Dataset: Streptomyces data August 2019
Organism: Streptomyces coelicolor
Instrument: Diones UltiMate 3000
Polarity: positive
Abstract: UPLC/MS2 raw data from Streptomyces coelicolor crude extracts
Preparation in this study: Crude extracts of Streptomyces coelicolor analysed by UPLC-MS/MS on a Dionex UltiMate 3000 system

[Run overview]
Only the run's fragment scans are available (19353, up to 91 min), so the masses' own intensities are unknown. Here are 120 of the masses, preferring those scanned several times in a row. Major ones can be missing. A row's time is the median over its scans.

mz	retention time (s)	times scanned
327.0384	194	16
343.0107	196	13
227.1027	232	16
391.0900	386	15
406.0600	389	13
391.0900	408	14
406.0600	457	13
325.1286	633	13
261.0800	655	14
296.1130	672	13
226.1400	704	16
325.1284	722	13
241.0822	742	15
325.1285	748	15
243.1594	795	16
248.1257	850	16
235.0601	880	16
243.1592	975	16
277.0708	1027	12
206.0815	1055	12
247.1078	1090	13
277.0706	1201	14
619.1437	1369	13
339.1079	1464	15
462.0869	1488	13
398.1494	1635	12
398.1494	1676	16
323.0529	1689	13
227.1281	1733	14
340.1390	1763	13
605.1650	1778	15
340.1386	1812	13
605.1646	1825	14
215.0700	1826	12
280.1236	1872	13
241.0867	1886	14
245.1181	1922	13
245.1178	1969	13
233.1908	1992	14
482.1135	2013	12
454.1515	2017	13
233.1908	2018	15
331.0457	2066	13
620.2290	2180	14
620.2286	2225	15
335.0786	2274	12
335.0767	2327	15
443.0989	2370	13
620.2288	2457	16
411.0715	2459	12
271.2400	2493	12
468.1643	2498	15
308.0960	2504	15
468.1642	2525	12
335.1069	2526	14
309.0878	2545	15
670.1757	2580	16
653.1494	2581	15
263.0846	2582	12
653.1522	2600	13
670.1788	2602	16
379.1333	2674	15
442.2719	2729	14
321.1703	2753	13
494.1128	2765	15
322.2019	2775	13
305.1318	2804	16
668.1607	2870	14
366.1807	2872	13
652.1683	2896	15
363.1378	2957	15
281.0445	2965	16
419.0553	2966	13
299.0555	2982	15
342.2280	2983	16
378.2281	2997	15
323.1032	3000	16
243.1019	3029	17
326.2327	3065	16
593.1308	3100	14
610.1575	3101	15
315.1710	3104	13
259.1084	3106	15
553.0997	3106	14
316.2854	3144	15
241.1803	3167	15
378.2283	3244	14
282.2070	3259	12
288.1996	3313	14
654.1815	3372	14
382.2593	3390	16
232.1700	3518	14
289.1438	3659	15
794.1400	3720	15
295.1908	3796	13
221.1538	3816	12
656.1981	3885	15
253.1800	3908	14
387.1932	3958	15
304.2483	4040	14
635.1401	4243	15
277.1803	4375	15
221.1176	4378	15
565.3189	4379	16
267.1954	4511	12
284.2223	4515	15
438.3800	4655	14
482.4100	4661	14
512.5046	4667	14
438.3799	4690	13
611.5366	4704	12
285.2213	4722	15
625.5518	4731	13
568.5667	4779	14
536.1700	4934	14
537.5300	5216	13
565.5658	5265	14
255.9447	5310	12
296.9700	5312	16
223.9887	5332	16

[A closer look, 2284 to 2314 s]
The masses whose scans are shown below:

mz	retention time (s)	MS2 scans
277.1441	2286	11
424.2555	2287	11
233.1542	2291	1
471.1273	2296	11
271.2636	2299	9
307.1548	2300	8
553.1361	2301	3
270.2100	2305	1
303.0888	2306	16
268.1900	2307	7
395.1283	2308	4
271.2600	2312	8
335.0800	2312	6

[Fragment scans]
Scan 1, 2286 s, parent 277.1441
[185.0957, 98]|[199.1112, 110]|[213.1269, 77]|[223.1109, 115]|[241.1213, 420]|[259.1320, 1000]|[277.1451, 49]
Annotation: C16H21O4+; most likely C16H20O4 as [M+H]+. No structure assigned.
Fragment ions: m/z 277.1451 precursor; m/z 259.1320 C16H19O3+ (H2O lost); m/z 241.1213 C16H17O2+ (2 H2O lost); m/z 223.1109 C16H15O+ (3 H2O lost); m/z 213.1269 C15H17O+ (CH2O2 + H2O lost); m/z 199.1112 C14H15O+ (C2H6O3 lost); m/z 185.0957 C13H13O+ (C3H8O3 lost)

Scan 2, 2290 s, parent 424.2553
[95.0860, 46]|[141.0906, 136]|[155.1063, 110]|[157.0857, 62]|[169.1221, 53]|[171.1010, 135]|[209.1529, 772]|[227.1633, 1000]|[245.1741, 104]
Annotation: Candidate ion formulas, none certain: C19H38NO9+ 0.62. The first would be C19H34O9 as [M+NH4]+. If C19H38NO9+: fragments: 245.1741 C13H25O4+, 227.1633 C13H23O3+, 209.1529 C13H21O2+, 171.1010 C9H15O3+, 169.1221 C10H17O2+, 157.0857 C8H13O3+, 155.1063 C9H15O2+, 141.0906 C8H13O2+, 95.0860 C7H11+. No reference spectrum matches. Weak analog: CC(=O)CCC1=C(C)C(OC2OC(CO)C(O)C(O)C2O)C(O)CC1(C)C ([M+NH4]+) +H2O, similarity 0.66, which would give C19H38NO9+.

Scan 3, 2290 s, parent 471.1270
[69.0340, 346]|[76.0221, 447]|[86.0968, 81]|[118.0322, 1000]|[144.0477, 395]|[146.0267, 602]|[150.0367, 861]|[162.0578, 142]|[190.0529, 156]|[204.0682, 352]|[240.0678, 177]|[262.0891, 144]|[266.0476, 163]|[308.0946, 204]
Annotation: C20H27N2O7S2+; most likely C20H26N2O7S2 as [M+H]+. No structure assigned.
Fragment ions: m/z 308.0946 C15H18NO4S+; m/z 266.0476 C12H12NO4S+; m/z 262.0891 C14H16NO2S+; m/z 240.0678 C11H14NO3S+; m/z 204.0682 C8H14NO3S+; m/z 190.0529 C7H12NO3S+; m/z 162.0578 C6H12NO2S+; m/z 150.0367 C8H8NS+; m/z 146.0267 C5H8NO2S+; m/z 144.0477 C6H10NOS+; m/z 118.0322 C4H8NOS+; m/z 86.0968 C5H12N+; m/z 76.0221 C2H6NS+; m/z 69.0340 C4H5O+

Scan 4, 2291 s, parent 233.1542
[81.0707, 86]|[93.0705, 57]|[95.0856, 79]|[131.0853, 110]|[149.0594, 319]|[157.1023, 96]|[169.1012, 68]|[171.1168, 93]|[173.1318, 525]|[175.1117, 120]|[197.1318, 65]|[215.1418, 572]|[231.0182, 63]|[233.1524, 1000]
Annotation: The ion is C15H21O2+.
Fragment ions: m/z 233.1524 precursor; m/z 215.1418 C15H19O+ (H2O lost); m/z 197.1318 C15H17+ (2 H2O lost); m/z 175.1117 C12H15O+ (C3H6O lost); m/z 173.1318 C13H17+ (C2H4O2 lost); m/z 171.1168 C13H15+ (C2H6O2 lost); m/z 169.1012 C13H13+; m/z 149.0594 C9H9O2+ (C6H12 lost); m/z 131.0853 C10H11+; m/z 95.0856 C7H11+; m/z 93.0705 C7H9+; m/z 81.0707 C6H9+

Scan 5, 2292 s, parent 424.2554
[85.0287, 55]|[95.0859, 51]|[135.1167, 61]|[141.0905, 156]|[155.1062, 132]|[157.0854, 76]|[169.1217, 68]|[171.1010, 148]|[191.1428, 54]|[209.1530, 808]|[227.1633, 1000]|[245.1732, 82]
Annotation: Candidate ion formulas, none certain: C19H38NO9+ 0.61. The first would be C19H34O9 as [M+NH4]+. If C19H38NO9+: fragments: 245.1732 C13H25O4+, 227.1633 C13H23O3+, 209.1530 C13H21O2+, 191.1428 C13H19O+, 171.1010 C9H15O3+, 169.1217 C10H17O2+, 157.0854 C8H13O3+, 155.1062 C9H15O2+, 141.0905 C8H13O2+, 135.1167 C10H15+, 95.0859 C7H11+, 85.0287 C4H5O2+. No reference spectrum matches. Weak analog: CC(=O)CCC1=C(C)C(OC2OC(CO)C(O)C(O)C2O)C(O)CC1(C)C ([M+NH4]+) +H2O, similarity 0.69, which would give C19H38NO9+.

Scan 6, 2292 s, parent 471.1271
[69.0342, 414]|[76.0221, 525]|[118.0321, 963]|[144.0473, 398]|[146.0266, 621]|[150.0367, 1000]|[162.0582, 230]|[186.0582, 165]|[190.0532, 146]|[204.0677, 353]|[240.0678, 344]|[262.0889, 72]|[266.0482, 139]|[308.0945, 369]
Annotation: C20H27N2O7S2+; most likely C20H26N2O7S2 as [M+H]+. No structure assigned.
Fragment ions: m/z 308.0945 C15H18NO4S+; m/z 266.0482 C12H12NO4S+; m/z 262.0889 C14H16NO2S+; m/z 240.0678 C11H14NO3S+; m/z 190.0532 C7H12NO3S+; m/z 186.0582 C8H12NO2S+; m/z 162.0582 C6H12NO2S+; m/z 150.0367 C8H8NS+; m/z 146.0266 C5H8NO2S+; m/z 144.0473 C6H10NOS+; m/z 118.0321 C4H8NOS+; m/z 76.0221 C2H6NS+; m/z 69.0342 C4H5O+

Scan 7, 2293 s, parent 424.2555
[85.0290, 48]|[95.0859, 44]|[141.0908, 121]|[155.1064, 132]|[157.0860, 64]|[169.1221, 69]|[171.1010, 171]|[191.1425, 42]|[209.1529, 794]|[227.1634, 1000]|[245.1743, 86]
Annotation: Candidate ion formulas, none certain: C19H38NO9+ 0.57. The first would be C19H34O9 as [M+NH4]+. If C19H38NO9+: assigned ions: 245.1743 C13H25O4+, 227.1634 C13H23O3+, 209.1529 C13H21O2+, 191.1425 C13H19O+, 171.1010 C9H15O3+, 169.1221 C10H17O2+, 157.0860 C8H13O3+, 155.1064 C9H15O2+, 141.0908 C8H13O2+, 95.0859 C7H11+, 85.0290 C4H5O2+. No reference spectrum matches. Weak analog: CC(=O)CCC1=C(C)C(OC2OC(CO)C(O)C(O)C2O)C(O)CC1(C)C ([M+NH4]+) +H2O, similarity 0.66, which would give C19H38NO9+.

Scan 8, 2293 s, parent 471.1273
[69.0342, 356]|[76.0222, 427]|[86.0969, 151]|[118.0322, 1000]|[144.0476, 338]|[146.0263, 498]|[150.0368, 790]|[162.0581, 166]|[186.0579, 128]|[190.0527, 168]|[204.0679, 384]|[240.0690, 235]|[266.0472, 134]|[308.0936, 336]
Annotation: C20H27N2O7S2+; most likely C20H26N2O7S2 as [M+H]+. No structure assigned.
Fragment ions: m/z 308.0936 C15H18NO4S+; m/z 266.0472 C12H12NO4S+; m/z 240.0690 C11H14NO3S+; m/z 204.0679 C8H14NO3S+; m/z 190.0527 C7H12NO3S+; m/z 186.0579 C8H12NO2S+; m/z 162.0581 C6H12NO2S+; m/z 150.0368 C8H8NS+; m/z 146.0263 C5H8NO2S+; m/z 144.0476 C6H10NOS+; m/z 118.0322 C4H8NOS+; m/z 86.0969 C5H12N+; m/z 76.0222 C2H6NS+; m/z 69.0342 C4H5O+

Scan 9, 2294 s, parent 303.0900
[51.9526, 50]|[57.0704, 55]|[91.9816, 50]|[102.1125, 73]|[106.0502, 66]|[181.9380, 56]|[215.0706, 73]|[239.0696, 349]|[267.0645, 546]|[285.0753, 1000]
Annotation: Small ions: 106.0502 C3H8NO3+, 57.0704 C4H9+. No confident formula. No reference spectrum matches.

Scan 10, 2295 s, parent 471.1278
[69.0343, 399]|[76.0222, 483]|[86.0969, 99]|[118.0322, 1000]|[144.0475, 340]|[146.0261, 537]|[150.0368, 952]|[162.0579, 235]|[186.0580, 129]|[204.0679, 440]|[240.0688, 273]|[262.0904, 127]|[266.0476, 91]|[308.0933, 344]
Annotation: C20H27N2O7S2+; most likely C20H26N2O7S2 as [M+H]+. No structure assigned.
Fragment ions: m/z 308.0933 C15H18NO4S+; m/z 266.0476 C12H12NO4S+; m/z 240.0688 C11H14NO3S+; m/z 186.0580 C8H12NO2S+; m/z 162.0579 C6H12NO2S+; m/z 150.0368 C8H8NS+; m/z 146.0261 C5H8NO2S+; m/z 144.0475 C6H10NOS+; m/z 118.0322 C4H8NOS+; m/z 86.0969 C5H12N+; m/z 76.0222 C2H6NS+; m/z 69.0343 C4H5O+

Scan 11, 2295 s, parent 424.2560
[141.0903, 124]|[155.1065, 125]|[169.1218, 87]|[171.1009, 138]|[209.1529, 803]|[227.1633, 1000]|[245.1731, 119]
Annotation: Small ions: 155.1065 C9H15O2+. Candidate ion formulas, none certain: C19H38NO9+ 0.29. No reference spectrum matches. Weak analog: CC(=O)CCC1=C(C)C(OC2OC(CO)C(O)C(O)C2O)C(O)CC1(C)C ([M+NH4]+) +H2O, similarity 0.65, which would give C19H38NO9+.

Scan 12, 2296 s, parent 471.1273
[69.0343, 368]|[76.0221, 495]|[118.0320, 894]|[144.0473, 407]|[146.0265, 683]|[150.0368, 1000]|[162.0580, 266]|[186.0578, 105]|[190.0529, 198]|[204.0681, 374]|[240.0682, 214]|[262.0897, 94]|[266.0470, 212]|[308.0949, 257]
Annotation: C20H27N2O7S2+; most likely C20H26N2O7S2 as [M+H]+. No structure assigned.
Fragment ions: m/z 308.0949 C15H18NO4S+; m/z 266.0470 C12H12NO4S+; m/z 262.0897 C14H16NO2S+; m/z 240.0682 C11H14NO3S+; m/z 204.0681 C8H14NO3S+; m/z 190.0529 C7H12NO3S+; m/z 186.0578 C8H12NO2S+; m/z 162.0580 C6H12NO2S+; m/z 150.0368 C8H8NS+; m/z 146.0265 C5H8NO2S+; m/z 144.0473 C6H10NOS+; m/z 118.0320 C4H8NOS+; m/z 76.0221 C2H6NS+; m/z 69.0343 C4H5O+

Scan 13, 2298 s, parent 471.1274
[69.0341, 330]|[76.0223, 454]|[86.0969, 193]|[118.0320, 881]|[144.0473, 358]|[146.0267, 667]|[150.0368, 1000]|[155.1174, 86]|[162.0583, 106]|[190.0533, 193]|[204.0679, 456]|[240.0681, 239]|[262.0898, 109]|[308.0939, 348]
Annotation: C20H27N2O7S2+; most likely C20H26N2O7S2 as [M+H]+. No structure assigned.
Fragment ions: m/z 308.0939 C15H18NO4S+; m/z 262.0898 C14H16NO2S+; m/z 240.0681 C11H14NO3S+; m/z 190.0533 C7H12NO3S+; m/z 162.0583 C6H12NO2S+; m/z 155.1174 C8H15N2O+; m/z 150.0368 C8H8NS+; m/z 146.0267 C5H8NO2S+; m/z 144.0473 C6H10NOS+; m/z 118.0320 C4H8NOS+; m/z 86.0969 C5H12N+; m/z 76.0223 C2H6NS+; m/z 69.0341 C4H5O+

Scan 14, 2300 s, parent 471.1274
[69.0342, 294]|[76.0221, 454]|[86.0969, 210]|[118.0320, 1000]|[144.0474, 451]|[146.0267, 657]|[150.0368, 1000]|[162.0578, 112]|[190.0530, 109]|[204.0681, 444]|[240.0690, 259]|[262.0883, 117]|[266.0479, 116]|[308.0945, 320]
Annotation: C20H27N2O7S2+; most likely C20H26N2O7S2 as [M+H]+. No structure assigned.
Fragment ions: m/z 308.0945 C15H18NO4S+; m/z 266.0479 C12H12NO4S+; m/z 262.0883 C14H16NO2S+; m/z 240.0690 C11H14NO3S+; m/z 204.0681 C8H14NO3S+; m/z 190.0530 C7H12NO3S+; m/z 162.0578 C6H12NO2S+; m/z 150.0368 C8H8NS+; m/z 146.0267 C5H8NO2S+; m/z 144.0474 C6H10NOS+; m/z 118.0320 C4H8NOS+; m/z 86.0969 C5H12N+; m/z 76.0221 C2H6NS+; m/z 69.0342 C4H5O+

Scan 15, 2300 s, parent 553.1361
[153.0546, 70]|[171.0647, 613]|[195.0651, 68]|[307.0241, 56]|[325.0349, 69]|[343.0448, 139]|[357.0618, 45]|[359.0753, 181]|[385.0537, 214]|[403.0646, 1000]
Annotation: Small ions: 153.0546 C8H9O3+. Candidate ion formulas, none certain: C28H25O12+ 0.36. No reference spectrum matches.

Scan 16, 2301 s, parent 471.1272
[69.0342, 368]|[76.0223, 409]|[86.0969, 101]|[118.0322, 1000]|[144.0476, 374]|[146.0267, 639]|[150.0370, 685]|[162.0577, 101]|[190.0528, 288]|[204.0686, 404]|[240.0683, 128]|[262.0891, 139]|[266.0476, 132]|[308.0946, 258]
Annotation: C20H27N2O7S2+; most likely C20H26N2O7S2 as [M+H]+. No structure assigned.
Fragment ions: m/z 308.0946 C15H18NO4S+; m/z 266.0476 C12H12NO4S+; m/z 262.0891 C14H16NO2S+; m/z 240.0683 C11H14NO3S+; m/z 204.0686 C8H14NO3S+; m/z 190.0528 C7H12NO3S+; m/z 162.0577 C6H12NO2S+; m/z 150.0370 C8H8NS+; m/z 146.0267 C5H8NO2S+; m/z 144.0476 C6H10NOS+; m/z 118.0322 C4H8NOS+; m/z 86.0969 C5H12N+; m/z 76.0223 C2H6NS+; m/z 69.0342 C4H5O+

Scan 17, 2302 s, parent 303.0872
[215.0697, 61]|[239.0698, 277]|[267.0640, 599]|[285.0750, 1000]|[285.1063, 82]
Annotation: [M+H]+ of C16H14O6; best candidate, uncertain: Nanaomycin A, CC1OC(CC(=O)O)CC2=C1C(=O)c1c(O)cccc1C2=O.
Structure candidates for C16H14O6 [M+H]+, most likely first: 56% Nanaomycin A, CC1OC(CC(=O)O)CC2=C1C(=O)c1c(O)cccc1C2=O; 3% O=C1C=CC23CC(O)(COC2=C1O)Cc1cc(O)c(O)cc13; 41% something else
Fragment ions: m/z 285.0750 C16H13O5+ (H2O lost); m/z 267.0640 C16H11O4+ (2 H2O lost); m/z 239.0698 C15H11O3+ (CH2O2 + H2O lost); m/z 215.0697 C13H11O3+ (C3H4O3 lost)

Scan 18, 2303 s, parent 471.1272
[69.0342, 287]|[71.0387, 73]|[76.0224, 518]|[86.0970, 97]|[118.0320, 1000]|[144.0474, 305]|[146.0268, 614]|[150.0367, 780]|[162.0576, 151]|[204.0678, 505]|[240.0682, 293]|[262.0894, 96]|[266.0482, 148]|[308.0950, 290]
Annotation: C20H27N2O7S2+; most likely C20H26N2O7S2 as [M+H]+. No structure assigned.
Fragment ions: m/z 308.0950 C15H18NO4S+; m/z 266.0482 C12H12NO4S+; m/z 262.0894 C14H16NO2S+; m/z 240.0682 C11H14NO3S+; m/z 162.0576 C6H12NO2S+; m/z 150.0367 C8H8NS+; m/z 146.0268 C5H8NO2S+; m/z 144.0474 C6H10NOS+; m/z 118.0320 C4H8NOS+; m/z 86.0970 C5H12N+; m/z 76.0224 C2H6NS+; m/z 69.0342 C4H5O+

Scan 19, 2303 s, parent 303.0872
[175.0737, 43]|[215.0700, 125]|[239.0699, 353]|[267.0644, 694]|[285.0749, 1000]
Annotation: [M+H]+ of C16H14O6; best candidate, uncertain: Nanaomycin A, CC1OC(CC(=O)O)CC2=C1C(=O)c1c(O)cccc1C2=O.
Structure candidates for C16H14O6 [M+H]+, most likely first: 56% Nanaomycin A, CC1OC(CC(=O)O)CC2=C1C(=O)c1c(O)cccc1C2=O; 3% O=C1C=CC23CC(O)(COC2=C1O)Cc1cc(O)c(O)cc13; 41% something else
Fragment ions: m/z 285.0749 C16H13O5+ (H2O lost); m/z 267.0644 C16H11O4+ (2 H2O lost); m/z 239.0699 C15H11O3+ (CH2O2 + H2O lost); m/z 215.0700 C13H11O3+ (C3H4O3 lost)

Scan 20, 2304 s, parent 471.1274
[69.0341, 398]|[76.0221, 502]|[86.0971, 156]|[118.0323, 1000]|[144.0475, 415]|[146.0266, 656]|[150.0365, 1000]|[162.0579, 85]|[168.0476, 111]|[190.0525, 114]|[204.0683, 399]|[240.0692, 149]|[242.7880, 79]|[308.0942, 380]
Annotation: C20H27N2O7S2+; most likely C20H26N2O7S2 as [M+H]+. No structure assigned.
Fragment ions: m/z 308.0942 C15H18NO4S+; m/z 240.0692 C11H14NO3S+; m/z 204.0683 C8H14NO3S+; m/z 190.0525 C7H12NO3S+; m/z 168.0476 C8H10NOS+; m/z 162.0579 C6H12NO2S+; m/z 150.0365 C8H8NS+; m/z 146.0266 C5H8NO2S+; m/z 144.0475 C6H10NOS+; m/z 118.0323 C4H8NOS+; m/z 86.0971 C5H12N+; m/z 76.0221 C2H6NS+; m/z 69.0341 C4H5O+

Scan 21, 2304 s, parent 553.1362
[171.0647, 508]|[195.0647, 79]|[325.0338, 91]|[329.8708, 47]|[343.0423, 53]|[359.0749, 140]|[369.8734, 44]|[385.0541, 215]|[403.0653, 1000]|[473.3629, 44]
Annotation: Candidate ion formulas, none certain: C28H25O12+ 0.37; C25H29O12S+ 0.10. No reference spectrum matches.

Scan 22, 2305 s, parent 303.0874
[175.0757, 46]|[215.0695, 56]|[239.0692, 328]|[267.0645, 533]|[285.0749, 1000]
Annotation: [M+H]+ of C16H14O6; best candidate, uncertain: Nanaomycin A, CC1OC(CC(=O)O)CC2=C1C(=O)c1c(O)cccc1C2=O.
Structure candidates for C16H14O6 [M+H]+, most likely first: 56% Nanaomycin A, CC1OC(CC(=O)O)CC2=C1C(=O)c1c(O)cccc1C2=O; 3% O=C1C=CC23CC(O)(COC2=C1O)Cc1cc(O)c(O)cc13; 41% something else
Fragment ions: m/z 285.0749 C16H13O5+ (H2O lost); m/z 267.0645 C16H11O4+ (2 H2O lost); m/z 239.0692 C15H11O3+ (CH2O2 + H2O lost); m/z 215.0695 C13H11O3+ (C3H4O3 lost); m/z 175.0757 C11H11O2+

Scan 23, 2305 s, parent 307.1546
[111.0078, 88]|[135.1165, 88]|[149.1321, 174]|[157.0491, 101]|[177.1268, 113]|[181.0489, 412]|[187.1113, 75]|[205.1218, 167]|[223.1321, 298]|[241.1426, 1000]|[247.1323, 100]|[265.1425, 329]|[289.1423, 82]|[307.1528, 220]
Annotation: The ion is C17H23O5+.
Fragment ions: m/z 307.1528 precursor; m/z 289.1423 C17H21O4+ (H2O lost); m/z 265.1425 C15H21O4+ (C2H2O lost); m/z 247.1323 C15H19O3+ (C2H4O2 lost); m/z 241.1426 C13H21O4+ (C4H2O lost); m/z 223.1321 C13H19O3+ (C4H4O2 lost); m/z 205.1218 C13H17O2+; m/z 187.1113 C13H15O+; m/z 181.0489 C9H9O4+; m/z 177.1268 C12H17O+; m/z 157.0491 C7H9O4+; m/z 149.1321 C11H17+; m/z 135.1165 C10H15+; m/z 111.0078 C5H3O3+

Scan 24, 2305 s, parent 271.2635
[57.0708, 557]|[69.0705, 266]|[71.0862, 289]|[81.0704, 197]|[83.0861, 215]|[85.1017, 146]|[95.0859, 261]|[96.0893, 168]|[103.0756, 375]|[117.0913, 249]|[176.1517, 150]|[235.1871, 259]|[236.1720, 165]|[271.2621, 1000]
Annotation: C17H35O2+; most likely C17H34O2 as [M+H]+. No structure assigned. Class: Fatty Acyls.
Structure candidates for C17H34O2 [M+H]+, most likely first: 37% Methyl hexadecanoate, CCCCCCCCCCCCCCCC(=O)OC; 63% something else
Fragment ions: m/z 271.2621 precursor; m/z 117.0913 C6H13O2+; m/z 103.0756 C5H11O2+; m/z 95.0859 C7H11+; m/z 85.1017 C6H13+; m/z 83.0861 C6H11+; m/z 81.0704 C6H9+; m/z 71.0862 C5H11+; m/z 69.0705 C5H9+; m/z 57.0708 C4H9+

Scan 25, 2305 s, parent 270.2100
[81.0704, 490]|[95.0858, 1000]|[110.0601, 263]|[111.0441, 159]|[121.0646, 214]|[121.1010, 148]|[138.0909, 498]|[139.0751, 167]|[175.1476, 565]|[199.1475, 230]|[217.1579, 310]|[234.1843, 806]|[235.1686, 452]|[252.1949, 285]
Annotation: No confident formula. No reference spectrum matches.

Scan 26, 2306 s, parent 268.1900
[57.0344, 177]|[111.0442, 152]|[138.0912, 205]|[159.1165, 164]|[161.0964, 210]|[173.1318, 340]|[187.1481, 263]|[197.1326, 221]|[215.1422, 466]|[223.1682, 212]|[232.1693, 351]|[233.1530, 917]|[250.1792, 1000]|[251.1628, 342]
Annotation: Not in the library, but it fragments like Cycloheximide (CC1CC(C)C(=O)C(C(O)CC2CC(=O)N=C(O)C2)C1) offset by -13.9793 = +H2 -O. Ion C15H26NO3+, neutral C15H25NO3. The formula is firmer than the structure.
Fragment ions: m/z 251.1628 C15H23O3+ (NH3 lost); m/z 250.1792 C15H24NO2+ (H2O lost); m/z 233.1530 C15H21O2+ (H2O + NH3 lost); m/z 232.1693 C15H22NO+ (2 H2O lost); m/z 223.1682 C14H23O2+ (CH3NO lost); m/z 215.1422 C15H19O+ (2 H2O + NH3 lost); m/z 197.1326 C15H17+; m/z 187.1481 C14H19+; m/z 173.1318 C13H17+; m/z 159.1165 C12H15+

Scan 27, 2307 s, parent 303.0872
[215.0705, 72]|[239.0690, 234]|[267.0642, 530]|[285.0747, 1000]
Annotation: [M+H]+ of C16H14O6; best candidate, uncertain: Nanaomycin A, CC1OC(CC(=O)O)CC2=C1C(=O)c1c(O)cccc1C2=O.
Structure candidates for C16H14O6 [M+H]+, most likely first: 56% Nanaomycin A, CC1OC(CC(=O)O)CC2=C1C(=O)c1c(O)cccc1C2=O; 3% O=C1C=CC23CC(O)(COC2=C1O)Cc1cc(O)c(O)cc13; 41% something else
Fragment ions: m/z 285.0747 C16H13O5+ (H2O lost); m/z 267.0642 C16H11O4+ (2 H2O lost); m/z 239.0690 C15H11O3+ (CH2O2 + H2O lost); m/z 215.0705 C13H11O3+ (C3H4O3 lost)

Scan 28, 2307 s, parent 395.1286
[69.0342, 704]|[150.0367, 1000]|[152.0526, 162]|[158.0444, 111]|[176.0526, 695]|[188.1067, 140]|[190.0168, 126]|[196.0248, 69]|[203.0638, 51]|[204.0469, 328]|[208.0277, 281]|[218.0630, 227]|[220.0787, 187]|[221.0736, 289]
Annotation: Small ions: 69.0342 C4H5O+. Candidate ion formulas, none certain: C18H23N2O6S+ 0.11. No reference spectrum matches.

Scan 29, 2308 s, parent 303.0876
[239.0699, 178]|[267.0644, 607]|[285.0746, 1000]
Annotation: [M+H]+ of C16H14O6; best candidate, uncertain: Nanaomycin A, CC1OC(CC(=O)O)CC2=C1C(=O)c1c(O)cccc1C2=O.
Structure candidates for C16H14O6 [M+H]+, most likely first: 56% Nanaomycin A, CC1OC(CC(=O)O)CC2=C1C(=O)c1c(O)cccc1C2=O; 3% O=C1C=CC23CC(O)(COC2=C1O)Cc1cc(O)c(O)cc13; 41% something else
Fragment ions: m/z 285.0746 C16H13O5+ (H2O lost); m/z 267.0644 C16H11O4+ (2 H2O lost); m/z 239.0699 C15H11O3+ (CH2O2 + H2O lost)

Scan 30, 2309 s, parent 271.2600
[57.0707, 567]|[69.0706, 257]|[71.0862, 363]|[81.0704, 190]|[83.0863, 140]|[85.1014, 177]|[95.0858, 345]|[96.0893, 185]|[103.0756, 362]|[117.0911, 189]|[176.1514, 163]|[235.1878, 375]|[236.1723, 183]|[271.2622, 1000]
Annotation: Small ions: 71.0862 C5H11+, 69.0706 C5H9+, 57.0707 C4H9+. No confident formula. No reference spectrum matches.

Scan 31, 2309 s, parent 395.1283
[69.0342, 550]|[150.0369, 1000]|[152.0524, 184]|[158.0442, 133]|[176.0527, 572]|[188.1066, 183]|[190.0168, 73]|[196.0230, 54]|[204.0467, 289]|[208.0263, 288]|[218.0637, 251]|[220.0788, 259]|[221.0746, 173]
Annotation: Small ions: 69.0342 C4H5O+. Candidate ion formulas, none certain: C18H23N2O6S+ 0.25. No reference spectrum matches.

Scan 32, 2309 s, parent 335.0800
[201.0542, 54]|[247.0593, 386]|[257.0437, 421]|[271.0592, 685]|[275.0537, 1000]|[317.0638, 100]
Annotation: Reads as metal adduct ion.

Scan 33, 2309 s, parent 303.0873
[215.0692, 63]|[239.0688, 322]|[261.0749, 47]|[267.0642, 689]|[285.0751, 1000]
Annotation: [M+H]+ of C16H14O6; best candidate, uncertain: Nanaomycin A, CC1OC(CC(=O)O)CC2=C1C(=O)c1c(O)cccc1C2=O.
Structure candidates for C16H14O6 [M+H]+, most likely first: 56% Nanaomycin A, CC1OC(CC(=O)O)CC2=C1C(=O)c1c(O)cccc1C2=O; 3% O=C1C=CC23CC(O)(COC2=C1O)Cc1cc(O)c(O)cc13; 41% something else
Fragment ions: m/z 285.0751 C16H13O5+ (H2O lost); m/z 267.0642 C16H11O4+ (2 H2O lost); m/z 261.0749 C14H13O5+ (C2H2O lost); m/z 239.0688 C15H11O3+ (CH2O2 + H2O lost); m/z 215.0692 C13H11O3+ (C3H4O3 lost)

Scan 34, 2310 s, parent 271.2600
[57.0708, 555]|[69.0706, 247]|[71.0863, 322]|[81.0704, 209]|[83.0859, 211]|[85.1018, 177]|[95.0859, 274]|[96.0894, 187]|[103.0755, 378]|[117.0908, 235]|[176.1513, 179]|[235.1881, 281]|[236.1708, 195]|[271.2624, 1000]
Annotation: Small ions: 71.0863 C5H11+, 69.0706 C5H9+. No confident formula. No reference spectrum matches.

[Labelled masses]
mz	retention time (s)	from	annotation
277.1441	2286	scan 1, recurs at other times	probably C16H20O4 [M+H]+ (perhaps background, or a peak's tail)
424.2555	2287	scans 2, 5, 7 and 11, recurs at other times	unknown (perhaps background, or a peak's tail)
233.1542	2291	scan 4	C15H21O2+
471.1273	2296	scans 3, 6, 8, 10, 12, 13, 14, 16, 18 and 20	probably C20H26N2O7S2 [M+H]+
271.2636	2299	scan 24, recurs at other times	probably C17H34O2 [M+H]+ (perhaps background, or a peak's tail)
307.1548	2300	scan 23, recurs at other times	C17H23O5+ (perhaps background, or a peak's tail)
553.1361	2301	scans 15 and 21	unknown
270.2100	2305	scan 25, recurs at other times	unknown (perhaps background, or a peak's tail)
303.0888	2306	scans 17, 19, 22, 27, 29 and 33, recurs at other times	tentatively Nanaomycin A, C16H14O6 [M+H]+ (perhaps background, or a peak's tail)
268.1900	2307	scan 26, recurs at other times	C15H26NO3+ (perhaps background, or a peak's tail)
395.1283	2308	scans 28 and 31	unknown
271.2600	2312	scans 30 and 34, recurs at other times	unknown (perhaps background, or a peak's tail)
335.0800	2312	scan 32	probably a metal adduct ion